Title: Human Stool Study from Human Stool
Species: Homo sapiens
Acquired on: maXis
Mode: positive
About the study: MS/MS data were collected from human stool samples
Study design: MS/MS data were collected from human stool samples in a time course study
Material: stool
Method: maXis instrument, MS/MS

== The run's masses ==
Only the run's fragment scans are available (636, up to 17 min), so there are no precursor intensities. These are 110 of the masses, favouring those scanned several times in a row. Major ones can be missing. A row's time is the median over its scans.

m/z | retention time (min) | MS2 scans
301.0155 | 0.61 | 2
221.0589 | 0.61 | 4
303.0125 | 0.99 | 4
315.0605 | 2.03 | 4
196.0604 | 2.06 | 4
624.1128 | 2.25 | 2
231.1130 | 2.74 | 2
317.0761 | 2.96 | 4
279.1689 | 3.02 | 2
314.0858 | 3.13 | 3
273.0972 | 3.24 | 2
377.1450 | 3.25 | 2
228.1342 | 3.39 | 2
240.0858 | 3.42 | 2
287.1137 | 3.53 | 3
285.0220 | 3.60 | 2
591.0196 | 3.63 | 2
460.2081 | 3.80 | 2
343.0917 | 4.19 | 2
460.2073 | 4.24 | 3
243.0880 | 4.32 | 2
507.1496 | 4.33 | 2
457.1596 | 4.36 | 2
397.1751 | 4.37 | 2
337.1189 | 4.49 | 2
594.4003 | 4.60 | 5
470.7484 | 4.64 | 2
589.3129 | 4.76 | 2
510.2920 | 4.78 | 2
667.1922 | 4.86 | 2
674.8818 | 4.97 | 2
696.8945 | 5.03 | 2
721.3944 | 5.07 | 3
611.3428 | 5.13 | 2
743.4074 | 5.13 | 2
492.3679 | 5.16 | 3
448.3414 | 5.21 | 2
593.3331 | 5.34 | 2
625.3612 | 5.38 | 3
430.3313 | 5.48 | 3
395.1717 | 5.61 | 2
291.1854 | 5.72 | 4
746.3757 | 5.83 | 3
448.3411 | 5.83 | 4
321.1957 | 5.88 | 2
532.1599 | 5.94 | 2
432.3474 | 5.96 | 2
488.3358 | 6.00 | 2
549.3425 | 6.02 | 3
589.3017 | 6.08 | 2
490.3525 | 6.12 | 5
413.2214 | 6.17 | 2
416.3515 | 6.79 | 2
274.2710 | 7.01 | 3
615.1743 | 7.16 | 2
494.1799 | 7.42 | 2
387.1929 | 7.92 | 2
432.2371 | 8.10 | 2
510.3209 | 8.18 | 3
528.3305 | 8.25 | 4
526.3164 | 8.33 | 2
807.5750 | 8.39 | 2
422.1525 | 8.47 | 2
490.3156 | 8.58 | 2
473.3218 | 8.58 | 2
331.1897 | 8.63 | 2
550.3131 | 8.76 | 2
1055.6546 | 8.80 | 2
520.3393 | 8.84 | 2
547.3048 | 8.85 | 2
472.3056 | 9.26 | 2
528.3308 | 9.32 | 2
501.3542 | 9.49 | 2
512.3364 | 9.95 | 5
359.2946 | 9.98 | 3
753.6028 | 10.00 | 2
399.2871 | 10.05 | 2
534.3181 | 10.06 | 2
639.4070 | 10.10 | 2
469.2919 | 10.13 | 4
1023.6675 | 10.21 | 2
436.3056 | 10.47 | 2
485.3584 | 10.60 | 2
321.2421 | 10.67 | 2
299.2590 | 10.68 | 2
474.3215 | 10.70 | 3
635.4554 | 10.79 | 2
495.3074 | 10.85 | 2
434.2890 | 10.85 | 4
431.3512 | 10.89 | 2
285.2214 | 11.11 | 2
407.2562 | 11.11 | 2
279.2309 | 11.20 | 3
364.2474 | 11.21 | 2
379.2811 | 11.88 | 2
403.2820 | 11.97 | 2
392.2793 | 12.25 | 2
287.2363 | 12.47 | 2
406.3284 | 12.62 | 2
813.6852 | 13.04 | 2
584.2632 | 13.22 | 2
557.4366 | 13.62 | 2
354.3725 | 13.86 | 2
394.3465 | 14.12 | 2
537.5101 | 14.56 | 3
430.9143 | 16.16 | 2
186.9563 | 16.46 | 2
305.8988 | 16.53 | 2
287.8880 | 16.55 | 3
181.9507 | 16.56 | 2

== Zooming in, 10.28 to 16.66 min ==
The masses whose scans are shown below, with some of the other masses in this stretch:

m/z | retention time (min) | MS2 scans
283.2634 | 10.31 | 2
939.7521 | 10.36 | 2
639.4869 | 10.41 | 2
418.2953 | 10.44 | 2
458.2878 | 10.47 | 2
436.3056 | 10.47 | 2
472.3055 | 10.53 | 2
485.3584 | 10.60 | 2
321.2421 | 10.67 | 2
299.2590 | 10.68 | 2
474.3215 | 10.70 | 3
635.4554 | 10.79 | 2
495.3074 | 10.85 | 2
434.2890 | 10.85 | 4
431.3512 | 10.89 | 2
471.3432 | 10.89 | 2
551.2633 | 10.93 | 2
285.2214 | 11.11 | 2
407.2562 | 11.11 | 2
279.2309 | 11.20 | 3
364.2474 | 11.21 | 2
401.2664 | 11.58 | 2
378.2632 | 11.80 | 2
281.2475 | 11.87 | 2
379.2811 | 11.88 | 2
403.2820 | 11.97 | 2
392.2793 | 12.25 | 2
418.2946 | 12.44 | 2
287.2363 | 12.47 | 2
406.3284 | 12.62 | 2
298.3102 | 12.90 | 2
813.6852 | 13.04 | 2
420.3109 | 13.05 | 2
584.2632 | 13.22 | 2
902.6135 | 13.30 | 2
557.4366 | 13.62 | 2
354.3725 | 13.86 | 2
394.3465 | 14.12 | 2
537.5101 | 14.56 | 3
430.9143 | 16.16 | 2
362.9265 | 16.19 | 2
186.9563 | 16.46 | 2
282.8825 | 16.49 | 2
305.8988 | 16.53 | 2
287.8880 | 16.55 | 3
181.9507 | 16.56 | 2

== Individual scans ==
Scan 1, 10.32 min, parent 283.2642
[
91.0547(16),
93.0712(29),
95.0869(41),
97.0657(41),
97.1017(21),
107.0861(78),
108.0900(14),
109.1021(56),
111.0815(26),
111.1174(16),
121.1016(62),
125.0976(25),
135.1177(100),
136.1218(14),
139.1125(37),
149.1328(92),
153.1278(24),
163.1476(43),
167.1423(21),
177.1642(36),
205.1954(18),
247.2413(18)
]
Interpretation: Composition C18H35O2+; not identified further. This ion alone may not settle the call. Estimated probability 0.97.
Peak assignments: m/z 247.2413 C18H31+ | m/z 205.1954 C15H25+ | m/z 167.1423 C11H19O+ | m/z 153.1278 C10H17O+ | m/z 149.1328 C11H17+ | m/z 139.1125 C9H15O+ | m/z 135.1177 C10H15+ | m/z 125.0976 C8H13O+ | m/z 121.1016 C9H13+ | m/z 111.1174 C8H15+ | m/z 111.0815 C7H11O+ | m/z 109.1021 C8H13+ | m/z 107.0861 C8H11+ | m/z 97.1017 C7H13+ | m/z 97.0657 C6H9O+ | m/z 95.0869 C7H11+ | m/z 93.0712 C7H9+ | m/z 91.0547 C7H7+

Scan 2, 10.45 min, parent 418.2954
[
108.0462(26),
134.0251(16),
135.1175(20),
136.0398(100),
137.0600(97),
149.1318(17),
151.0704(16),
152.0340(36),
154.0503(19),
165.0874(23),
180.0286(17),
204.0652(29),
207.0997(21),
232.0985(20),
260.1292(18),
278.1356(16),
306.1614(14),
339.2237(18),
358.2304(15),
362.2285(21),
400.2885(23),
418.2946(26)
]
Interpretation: Best ion formula, uncertain: C25H40NO4+. Estimated probability 0.79.
Peak assignments: m/z 418.2946 C25H40NO4+ precursor | m/z 400.2885 C25H38NO3+ | m/z 362.2285 C21H32NO4+ | m/z 278.1356 C15H20NO4+ | m/z 260.1292 C15H18NO3+ | m/z 232.0985 C13H14NO3+ | m/z 207.0997 C12H15O3+ | m/z 204.0652 C11H10NO3+ | m/z 180.0286 C8H6NO4+ | m/z 154.0503 C7H8NO3+ | m/z 152.0340 C7H6NO3+ | m/z 149.1318 C11H17+ | m/z 137.0600 C8H9O2+ | m/z 136.0398 C7H6NO2+ | m/z 135.1175 C10H15+ | m/z 134.0251 C7H4NO2+ | m/z 108.0462 C6H6NO+

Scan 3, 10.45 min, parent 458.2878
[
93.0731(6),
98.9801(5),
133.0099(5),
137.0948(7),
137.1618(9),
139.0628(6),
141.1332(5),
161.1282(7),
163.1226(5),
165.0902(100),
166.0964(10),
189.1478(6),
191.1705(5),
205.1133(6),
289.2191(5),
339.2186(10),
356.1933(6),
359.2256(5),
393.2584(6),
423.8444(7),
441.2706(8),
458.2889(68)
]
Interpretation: C25H41NNaO5+; most likely C25H41NO5 as [M+Na]+. No structure assigned. Estimated probability 0.93. Class: Benzene and substituted derivatives. This ion alone may not settle the call.
Peak assignments: m/z 458.2889 C25H41NNaO5+ precursor | m/z 393.2584 C21H38NaO5+ | m/z 359.2256 C22H31O4+ | m/z 339.2186 C19H31O5+ | m/z 289.2191 C19H29O2+ | m/z 189.1478 C10H21O3+ | m/z 133.0099 C2H6NaO5+

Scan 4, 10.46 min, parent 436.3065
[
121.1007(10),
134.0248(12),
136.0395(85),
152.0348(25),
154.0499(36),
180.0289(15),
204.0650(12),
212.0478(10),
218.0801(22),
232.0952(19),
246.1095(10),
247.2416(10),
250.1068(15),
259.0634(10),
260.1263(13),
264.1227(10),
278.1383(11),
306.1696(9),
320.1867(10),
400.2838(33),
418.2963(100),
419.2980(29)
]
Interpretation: Elutes with scan 3, and together they fit one molecule, C25H41NO5, as [M+Na]+ there and [M+H]+ here. So this ion is probably C25H42NO5+.
Peak assignments: m/z 418.2963 C25H40NO4+ | m/z 400.2838 C25H38NO3+ | m/z 320.1867 C18H26NO4+ | m/z 306.1696 C17H24NO4+ | m/z 278.1383 C15H20NO4+ | m/z 264.1227 C14H18NO4+ | m/z 250.1068 C13H16NO4+ | m/z 247.2416 C18H31+ | m/z 232.0952 C13H14NO3+ | m/z 218.0801 C12H12NO3+ | m/z 204.0650 C11H10NO3+ | m/z 180.0289 C8H6NO4+ | m/z 154.0499 C7H8NO3+ | m/z 152.0348 C7H6NO3+ | m/z 136.0395 C7H6NO2+ | m/z 134.0248 C7H4NO2+ | m/z 121.1007 C9H13+

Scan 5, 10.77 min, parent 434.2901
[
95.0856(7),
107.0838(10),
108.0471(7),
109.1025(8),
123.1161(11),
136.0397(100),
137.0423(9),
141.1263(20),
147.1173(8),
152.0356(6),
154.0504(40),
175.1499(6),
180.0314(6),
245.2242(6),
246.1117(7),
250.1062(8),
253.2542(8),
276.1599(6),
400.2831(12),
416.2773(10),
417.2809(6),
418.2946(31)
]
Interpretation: Composition C25H40NO5+; not identified further. Estimated probability 1.00. Class: Benzene and substituted derivatives.
Peak assignments: m/z 416.2773 C25H38NO4+ | m/z 276.1599 C16H22NO3+ | m/z 253.2542 C17H33O+ | m/z 250.1062 C13H16NO4+ | m/z 246.1117 C14H16NO3+ | m/z 245.2242 C18H29+ | m/z 175.1499 C13H19+ | m/z 154.0504 C7H8NO3+ | m/z 152.0356 C7H6NO3+ | m/z 147.1173 C11H15+ | m/z 141.1263 C9H17O+ | m/z 136.0397 C7H6NO2+ | m/z 123.1161 C9H15+ | m/z 109.1025 C8H13+ | m/z 107.0838 C8H11+ | m/z 95.0856 C7H11+

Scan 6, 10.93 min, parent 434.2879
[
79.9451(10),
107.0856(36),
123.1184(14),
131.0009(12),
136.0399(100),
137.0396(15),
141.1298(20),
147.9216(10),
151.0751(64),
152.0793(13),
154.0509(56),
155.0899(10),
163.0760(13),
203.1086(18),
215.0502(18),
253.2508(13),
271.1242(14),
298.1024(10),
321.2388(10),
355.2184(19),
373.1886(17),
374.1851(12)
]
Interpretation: Best ion formula, uncertain: C25H40NO5+. Estimated probability 0.54.
Possible structures for C25H39NO5 [M+H]+ (probability): 3-Nitrobenzyl 3-oxooctadecanoate, CCCCCCCCCCCCCCCC(=O)CC(=O)OCc1cccc([N+](=O)[O-])c1: 22% | not listed: 78%
Peak assignments: m/z 321.2388 C20H33O3+ | m/z 253.2508 C17H33O+ | m/z 203.1086 C13H15O2+ | m/z 163.0760 C10H11O2+ | m/z 154.0509 C7H8NO3+ | m/z 151.0751 C9H11O2+ | m/z 136.0399 C7H6NO2+ | m/z 123.1184 C9H15+ | m/z 107.0856 C8H11+

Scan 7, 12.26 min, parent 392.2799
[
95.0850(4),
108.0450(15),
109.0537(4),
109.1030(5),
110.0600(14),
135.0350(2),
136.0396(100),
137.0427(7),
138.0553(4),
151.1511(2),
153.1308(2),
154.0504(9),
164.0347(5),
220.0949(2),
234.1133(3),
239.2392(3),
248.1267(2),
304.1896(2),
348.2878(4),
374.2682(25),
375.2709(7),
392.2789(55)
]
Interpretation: Likely 5-(hexadecanoylamino)-2-hydroxybenzoic acid, CCCCCCCCCCCCCCCC(=O)Nc1ccc(O)c(C(=O)O)c1 or a close isomer (C23H37NO4, [M+H]+). Estimated probability 0.74. Class: Benzene and substituted derivatives.
Peak assignments: m/z 392.2789 C23H38NO4+ precursor | m/z 374.2682 C23H36NO3+ | m/z 164.0347 C8H6NO3+ | m/z 154.0504 C7H8NO3+ | m/z 138.0553 C7H8NO2+ | m/z 136.0396 C7H6NO2+ | m/z 110.0600 C6H8NO+ | m/z 109.1030 C8H13+ | m/z 108.0450 C6H6NO+

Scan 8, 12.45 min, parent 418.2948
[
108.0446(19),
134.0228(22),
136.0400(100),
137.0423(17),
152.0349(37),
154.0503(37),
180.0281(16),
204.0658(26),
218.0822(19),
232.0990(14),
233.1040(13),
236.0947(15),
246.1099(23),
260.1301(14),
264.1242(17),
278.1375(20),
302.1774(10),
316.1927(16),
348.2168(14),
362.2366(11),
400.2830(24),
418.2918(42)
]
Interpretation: Composition C25H40NO4+; not identified further. Estimated probability 0.98. Class: Benzene and substituted derivatives. This scan alone may not settle the call.
Peak assignments: m/z 418.2918 C25H40NO4+ precursor | m/z 400.2830 C25H38NO3+ | m/z 362.2366 C21H32NO4+ | m/z 348.2168 C20H30NO4+ | m/z 316.1927 C19H26NO3+ | m/z 302.1774 C18H24NO3+ | m/z 278.1375 C15H20NO4+ | m/z 264.1242 C14H18NO4+ | m/z 260.1301 C15H18NO3+ | m/z 246.1099 C14H16NO3+ | m/z 232.0990 C13H14NO3+ | m/z 218.0822 C12H12NO3+ | m/z 204.0658 C11H10NO3+ | m/z 180.0281 C8H6NO4+ | m/z 154.0503 C7H8NO3+ | m/z 152.0349 C7H6NO3+ | m/z 136.0400 C7H6NO2+ | m/z 134.0228 C7H4NO2+ | m/z 108.0446 C6H6NO+

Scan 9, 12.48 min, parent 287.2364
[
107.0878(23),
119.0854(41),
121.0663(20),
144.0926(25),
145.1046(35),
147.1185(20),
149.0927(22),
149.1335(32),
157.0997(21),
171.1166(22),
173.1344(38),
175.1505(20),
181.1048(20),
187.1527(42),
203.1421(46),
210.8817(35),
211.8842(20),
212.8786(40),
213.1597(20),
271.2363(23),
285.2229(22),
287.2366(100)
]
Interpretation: Best ion formula, uncertain: C20H31O+. Some main peaks are unassigned, so the spectrum may be mixed.

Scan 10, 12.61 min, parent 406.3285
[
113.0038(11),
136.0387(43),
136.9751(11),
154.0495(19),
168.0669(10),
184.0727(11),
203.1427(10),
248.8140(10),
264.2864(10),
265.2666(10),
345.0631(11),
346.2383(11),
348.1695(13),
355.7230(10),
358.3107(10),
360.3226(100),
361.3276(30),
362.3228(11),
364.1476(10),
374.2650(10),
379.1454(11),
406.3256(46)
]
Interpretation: Best ion formula, uncertain: C25H44NO3+. This scan alone may not settle the call. Estimated probability 0.74.
Possible structures for C25H43NO3 [M+H]+ (probability): Minaxolone, CCOC1CC2(C)C(CCC3C4CCC(C(C)=O)C4(C)CC(N(C)C)C32)CC1O: 12% | not listed: 88%
Peak assignments: m/z 360.3226 C24H42NO+ | m/z 358.3107 C24H40NO+ | m/z 203.1427 C14H19O+ | m/z 168.0669 C8H10NO3+ | m/z 154.0495 C7H8NO3+ | m/z 136.0387 C7H6NO2+

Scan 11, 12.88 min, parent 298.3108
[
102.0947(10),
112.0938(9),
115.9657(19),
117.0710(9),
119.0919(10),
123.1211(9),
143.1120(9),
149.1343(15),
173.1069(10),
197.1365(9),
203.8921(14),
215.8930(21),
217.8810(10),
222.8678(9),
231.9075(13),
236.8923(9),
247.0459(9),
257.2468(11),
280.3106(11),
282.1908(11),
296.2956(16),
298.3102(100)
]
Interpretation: Best ion formula, uncertain: C19H40NO+.

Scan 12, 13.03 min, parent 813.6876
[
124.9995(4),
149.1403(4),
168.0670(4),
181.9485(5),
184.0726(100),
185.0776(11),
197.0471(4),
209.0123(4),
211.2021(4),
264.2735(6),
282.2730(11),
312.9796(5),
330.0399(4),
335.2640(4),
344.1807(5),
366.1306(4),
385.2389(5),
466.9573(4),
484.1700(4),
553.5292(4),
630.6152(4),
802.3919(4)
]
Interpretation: Lipid: SM 42:2;O2 (C47H93N2O6P, [M+H]+). Sum composition; the individual chains are not resolved.
Peak assignments: m/z 184.0726 C5H15NO4P+

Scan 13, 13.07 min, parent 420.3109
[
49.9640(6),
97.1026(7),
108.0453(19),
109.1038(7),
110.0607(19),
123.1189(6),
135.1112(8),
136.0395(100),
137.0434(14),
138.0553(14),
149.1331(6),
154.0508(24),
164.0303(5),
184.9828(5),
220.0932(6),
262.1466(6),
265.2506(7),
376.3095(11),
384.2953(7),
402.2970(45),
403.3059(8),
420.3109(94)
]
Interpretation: Likely 2-hydroxy-5-(octadecanoylamino)benzoic acid, CCCCCCCCCCCCCCCCCC(=O)Nc1ccc(O)c(C(=O)O)c1 or a close isomer (C25H41NO4, [M+H]+). Estimated probability 0.73. Class: Benzene and substituted derivatives.
Peak assignments: m/z 420.3109 C25H42NO4+ precursor | m/z 402.2970 C25H40NO3+ | m/z 265.2506 C18H33O+ | m/z 262.1466 C15H20NO3+ | m/z 154.0508 C7H8NO3+ | m/z 149.1331 C11H17+ | m/z 138.0553 C7H8NO2+ | m/z 136.0395 C7H6NO2+ | m/z 110.0607 C6H8NO+ | m/z 108.0453 C6H6NO+ | m/z 97.1026 C7H13+

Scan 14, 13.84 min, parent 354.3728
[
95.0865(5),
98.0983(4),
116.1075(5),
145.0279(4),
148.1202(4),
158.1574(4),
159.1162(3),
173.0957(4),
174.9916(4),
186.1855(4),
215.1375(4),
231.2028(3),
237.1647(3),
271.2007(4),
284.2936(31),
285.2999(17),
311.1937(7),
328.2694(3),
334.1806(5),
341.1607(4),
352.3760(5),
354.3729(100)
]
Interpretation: C23H48NO+; most likely C23H47NO as [M+H]+. No structure assigned.

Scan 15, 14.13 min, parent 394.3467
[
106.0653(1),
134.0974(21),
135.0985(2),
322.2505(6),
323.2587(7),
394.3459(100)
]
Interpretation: Likely DODPA, CC(C)(C)CC(C)(C)c1ccc(Nc2ccc(C(C)(C)CC(C)(C)C)cc2)cc1 (C28H43N, [M+H]+). Estimated probability 0.71. Class: Benzene and substituted derivatives.
Possible structures for C28H43N [M+H]+ (probability): DODPA, CC(C)(C)CC(C)(C)c1ccc(Nc2ccc(C(C)(C)CC(C)(C)C)cc2)cc1: 71% | CCCCCC(C)(C)c1ccc(Nc2ccc(C(C)(C)CCCCC)cc2)cc1: 12% | CCC(C)(C)C(C)(C)c1ccc(Nc2ccc(C(C)(C)C(C)(C)CC)cc2)cc1: 4% | not listed: 13%
Peak assignments: m/z 394.3459 C28H44N+ precursor | m/z 322.2505 C23H32N+ (*C(C)(C)c1ccc(Nc2ccc(C(C)(C)CC(C)(C)C)cc2)cc1) | m/z 134.0974 C9H12N+

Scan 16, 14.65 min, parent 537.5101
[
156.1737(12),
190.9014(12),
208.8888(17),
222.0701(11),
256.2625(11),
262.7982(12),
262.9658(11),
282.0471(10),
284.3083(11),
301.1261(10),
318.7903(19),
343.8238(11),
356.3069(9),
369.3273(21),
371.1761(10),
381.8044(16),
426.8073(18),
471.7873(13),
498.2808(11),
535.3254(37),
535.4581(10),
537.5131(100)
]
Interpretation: Small ions: 156.1737 C10H22N+.

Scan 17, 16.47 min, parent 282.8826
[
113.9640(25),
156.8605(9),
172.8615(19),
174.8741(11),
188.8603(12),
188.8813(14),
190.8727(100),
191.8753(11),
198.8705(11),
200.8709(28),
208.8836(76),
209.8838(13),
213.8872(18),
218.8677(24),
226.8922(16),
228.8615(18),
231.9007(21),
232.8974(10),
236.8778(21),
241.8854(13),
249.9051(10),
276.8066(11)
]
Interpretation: Reads as inorganic or metal-containing ion. Estimated probability 0.80.

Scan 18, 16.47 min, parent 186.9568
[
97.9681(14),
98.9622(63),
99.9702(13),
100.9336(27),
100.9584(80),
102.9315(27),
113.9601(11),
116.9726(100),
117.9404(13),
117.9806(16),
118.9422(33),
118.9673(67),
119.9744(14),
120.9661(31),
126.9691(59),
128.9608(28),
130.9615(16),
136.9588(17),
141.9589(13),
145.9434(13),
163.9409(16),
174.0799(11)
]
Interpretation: Reads as inorganic or metal-containing ion. This scan alone may not settle the call. Estimated probability 0.78.

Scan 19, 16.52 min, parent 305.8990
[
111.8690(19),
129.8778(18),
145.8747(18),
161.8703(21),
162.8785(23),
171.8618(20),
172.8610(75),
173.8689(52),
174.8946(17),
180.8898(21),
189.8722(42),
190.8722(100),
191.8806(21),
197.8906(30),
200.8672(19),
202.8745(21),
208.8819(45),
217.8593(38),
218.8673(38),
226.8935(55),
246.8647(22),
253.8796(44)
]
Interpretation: Reads as inorganic or metal-containing ion. Estimated probability 0.80.

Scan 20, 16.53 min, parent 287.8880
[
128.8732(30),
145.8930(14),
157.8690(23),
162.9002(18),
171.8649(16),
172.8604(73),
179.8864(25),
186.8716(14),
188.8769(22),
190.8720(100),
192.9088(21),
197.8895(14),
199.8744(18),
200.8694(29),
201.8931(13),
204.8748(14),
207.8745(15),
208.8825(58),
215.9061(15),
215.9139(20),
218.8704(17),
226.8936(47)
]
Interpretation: Reads as inorganic or metal-containing ion. This scan alone may not settle the call. Estimated probability 0.73.

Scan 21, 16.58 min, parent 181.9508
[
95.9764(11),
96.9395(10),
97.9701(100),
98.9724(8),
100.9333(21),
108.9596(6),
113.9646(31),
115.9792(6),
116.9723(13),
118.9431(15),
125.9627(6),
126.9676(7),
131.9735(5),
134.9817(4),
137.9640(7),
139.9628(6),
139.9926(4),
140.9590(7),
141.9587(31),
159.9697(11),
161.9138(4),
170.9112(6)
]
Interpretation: Reads as inorganic or metal-containing ion. Estimated probability 0.80.

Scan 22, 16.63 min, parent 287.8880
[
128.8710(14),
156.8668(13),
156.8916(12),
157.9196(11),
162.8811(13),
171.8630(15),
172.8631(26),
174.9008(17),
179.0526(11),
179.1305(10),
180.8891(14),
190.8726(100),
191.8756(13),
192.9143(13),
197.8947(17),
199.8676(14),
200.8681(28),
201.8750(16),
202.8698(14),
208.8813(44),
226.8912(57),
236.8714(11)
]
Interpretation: Reads as inorganic or metal-containing ion. This scan alone may not settle the call. Estimated probability 0.75.

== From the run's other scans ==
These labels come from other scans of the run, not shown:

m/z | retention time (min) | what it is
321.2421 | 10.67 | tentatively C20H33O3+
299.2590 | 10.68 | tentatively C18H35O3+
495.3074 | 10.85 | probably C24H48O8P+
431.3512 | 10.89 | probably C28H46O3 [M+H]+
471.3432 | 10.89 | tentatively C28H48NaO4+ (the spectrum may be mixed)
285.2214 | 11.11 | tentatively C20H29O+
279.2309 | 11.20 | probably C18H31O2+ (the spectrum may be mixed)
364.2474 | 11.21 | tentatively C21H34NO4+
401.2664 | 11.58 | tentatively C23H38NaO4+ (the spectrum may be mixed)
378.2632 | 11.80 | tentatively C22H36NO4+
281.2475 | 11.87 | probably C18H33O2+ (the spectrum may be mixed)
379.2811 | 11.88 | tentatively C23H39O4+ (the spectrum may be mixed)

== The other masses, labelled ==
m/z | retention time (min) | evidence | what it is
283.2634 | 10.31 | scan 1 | probably C18H35O2+
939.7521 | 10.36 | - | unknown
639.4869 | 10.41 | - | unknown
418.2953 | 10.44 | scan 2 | tentatively C25H40NO4+
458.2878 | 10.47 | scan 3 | probably C25H41NO5 [M+Na]+
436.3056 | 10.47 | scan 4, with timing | probably [M+H]+ of the molecule that gives 458.2878 (C25H41NO5)
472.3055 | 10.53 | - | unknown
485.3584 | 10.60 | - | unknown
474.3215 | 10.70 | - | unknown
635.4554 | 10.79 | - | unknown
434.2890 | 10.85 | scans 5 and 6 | C25H40NO5+
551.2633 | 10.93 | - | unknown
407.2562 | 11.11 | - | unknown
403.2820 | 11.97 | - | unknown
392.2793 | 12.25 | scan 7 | likely 5-(hexadecanoylamino)-2-hydroxybenzoic acid or an isomer, C23H37NO4 [M+H]+
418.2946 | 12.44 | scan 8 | probably C25H40NO4+
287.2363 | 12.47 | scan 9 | tentatively C20H31O+ (the spectrum may be mixed)
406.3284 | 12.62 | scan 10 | tentatively C25H44NO3+
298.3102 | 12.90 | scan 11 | tentatively C19H40NO+
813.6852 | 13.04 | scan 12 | SM 42:2;O2, C47H93N2O6P [M+H]+
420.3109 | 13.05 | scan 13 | likely 2-hydroxy-5-(octadecanoylamino)benzoic acid or an isomer, C25H41NO4 [M+H]+
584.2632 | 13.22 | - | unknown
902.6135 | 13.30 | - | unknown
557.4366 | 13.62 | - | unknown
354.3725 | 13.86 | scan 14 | probably C23H47NO [M+H]+
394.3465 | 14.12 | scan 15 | likely DODPA, C28H43N [M+H]+, usually a lab contaminant
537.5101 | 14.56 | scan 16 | unknown
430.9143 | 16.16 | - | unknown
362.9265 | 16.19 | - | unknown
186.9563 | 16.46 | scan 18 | probably an inorganic or metal-containing ion
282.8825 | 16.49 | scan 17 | probably an inorganic or metal-containing ion
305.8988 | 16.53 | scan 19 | probably an inorganic or metal-containing ion
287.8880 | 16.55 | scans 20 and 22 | probably an inorganic or metal-containing ion
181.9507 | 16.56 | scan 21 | probably an inorganic or metal-containing ion

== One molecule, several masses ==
- At 10.47 min, 2 masses probably come from one molecule, C25H41NO5: 458.2878 [M+Na]+ and 436.3056 [M+H]+.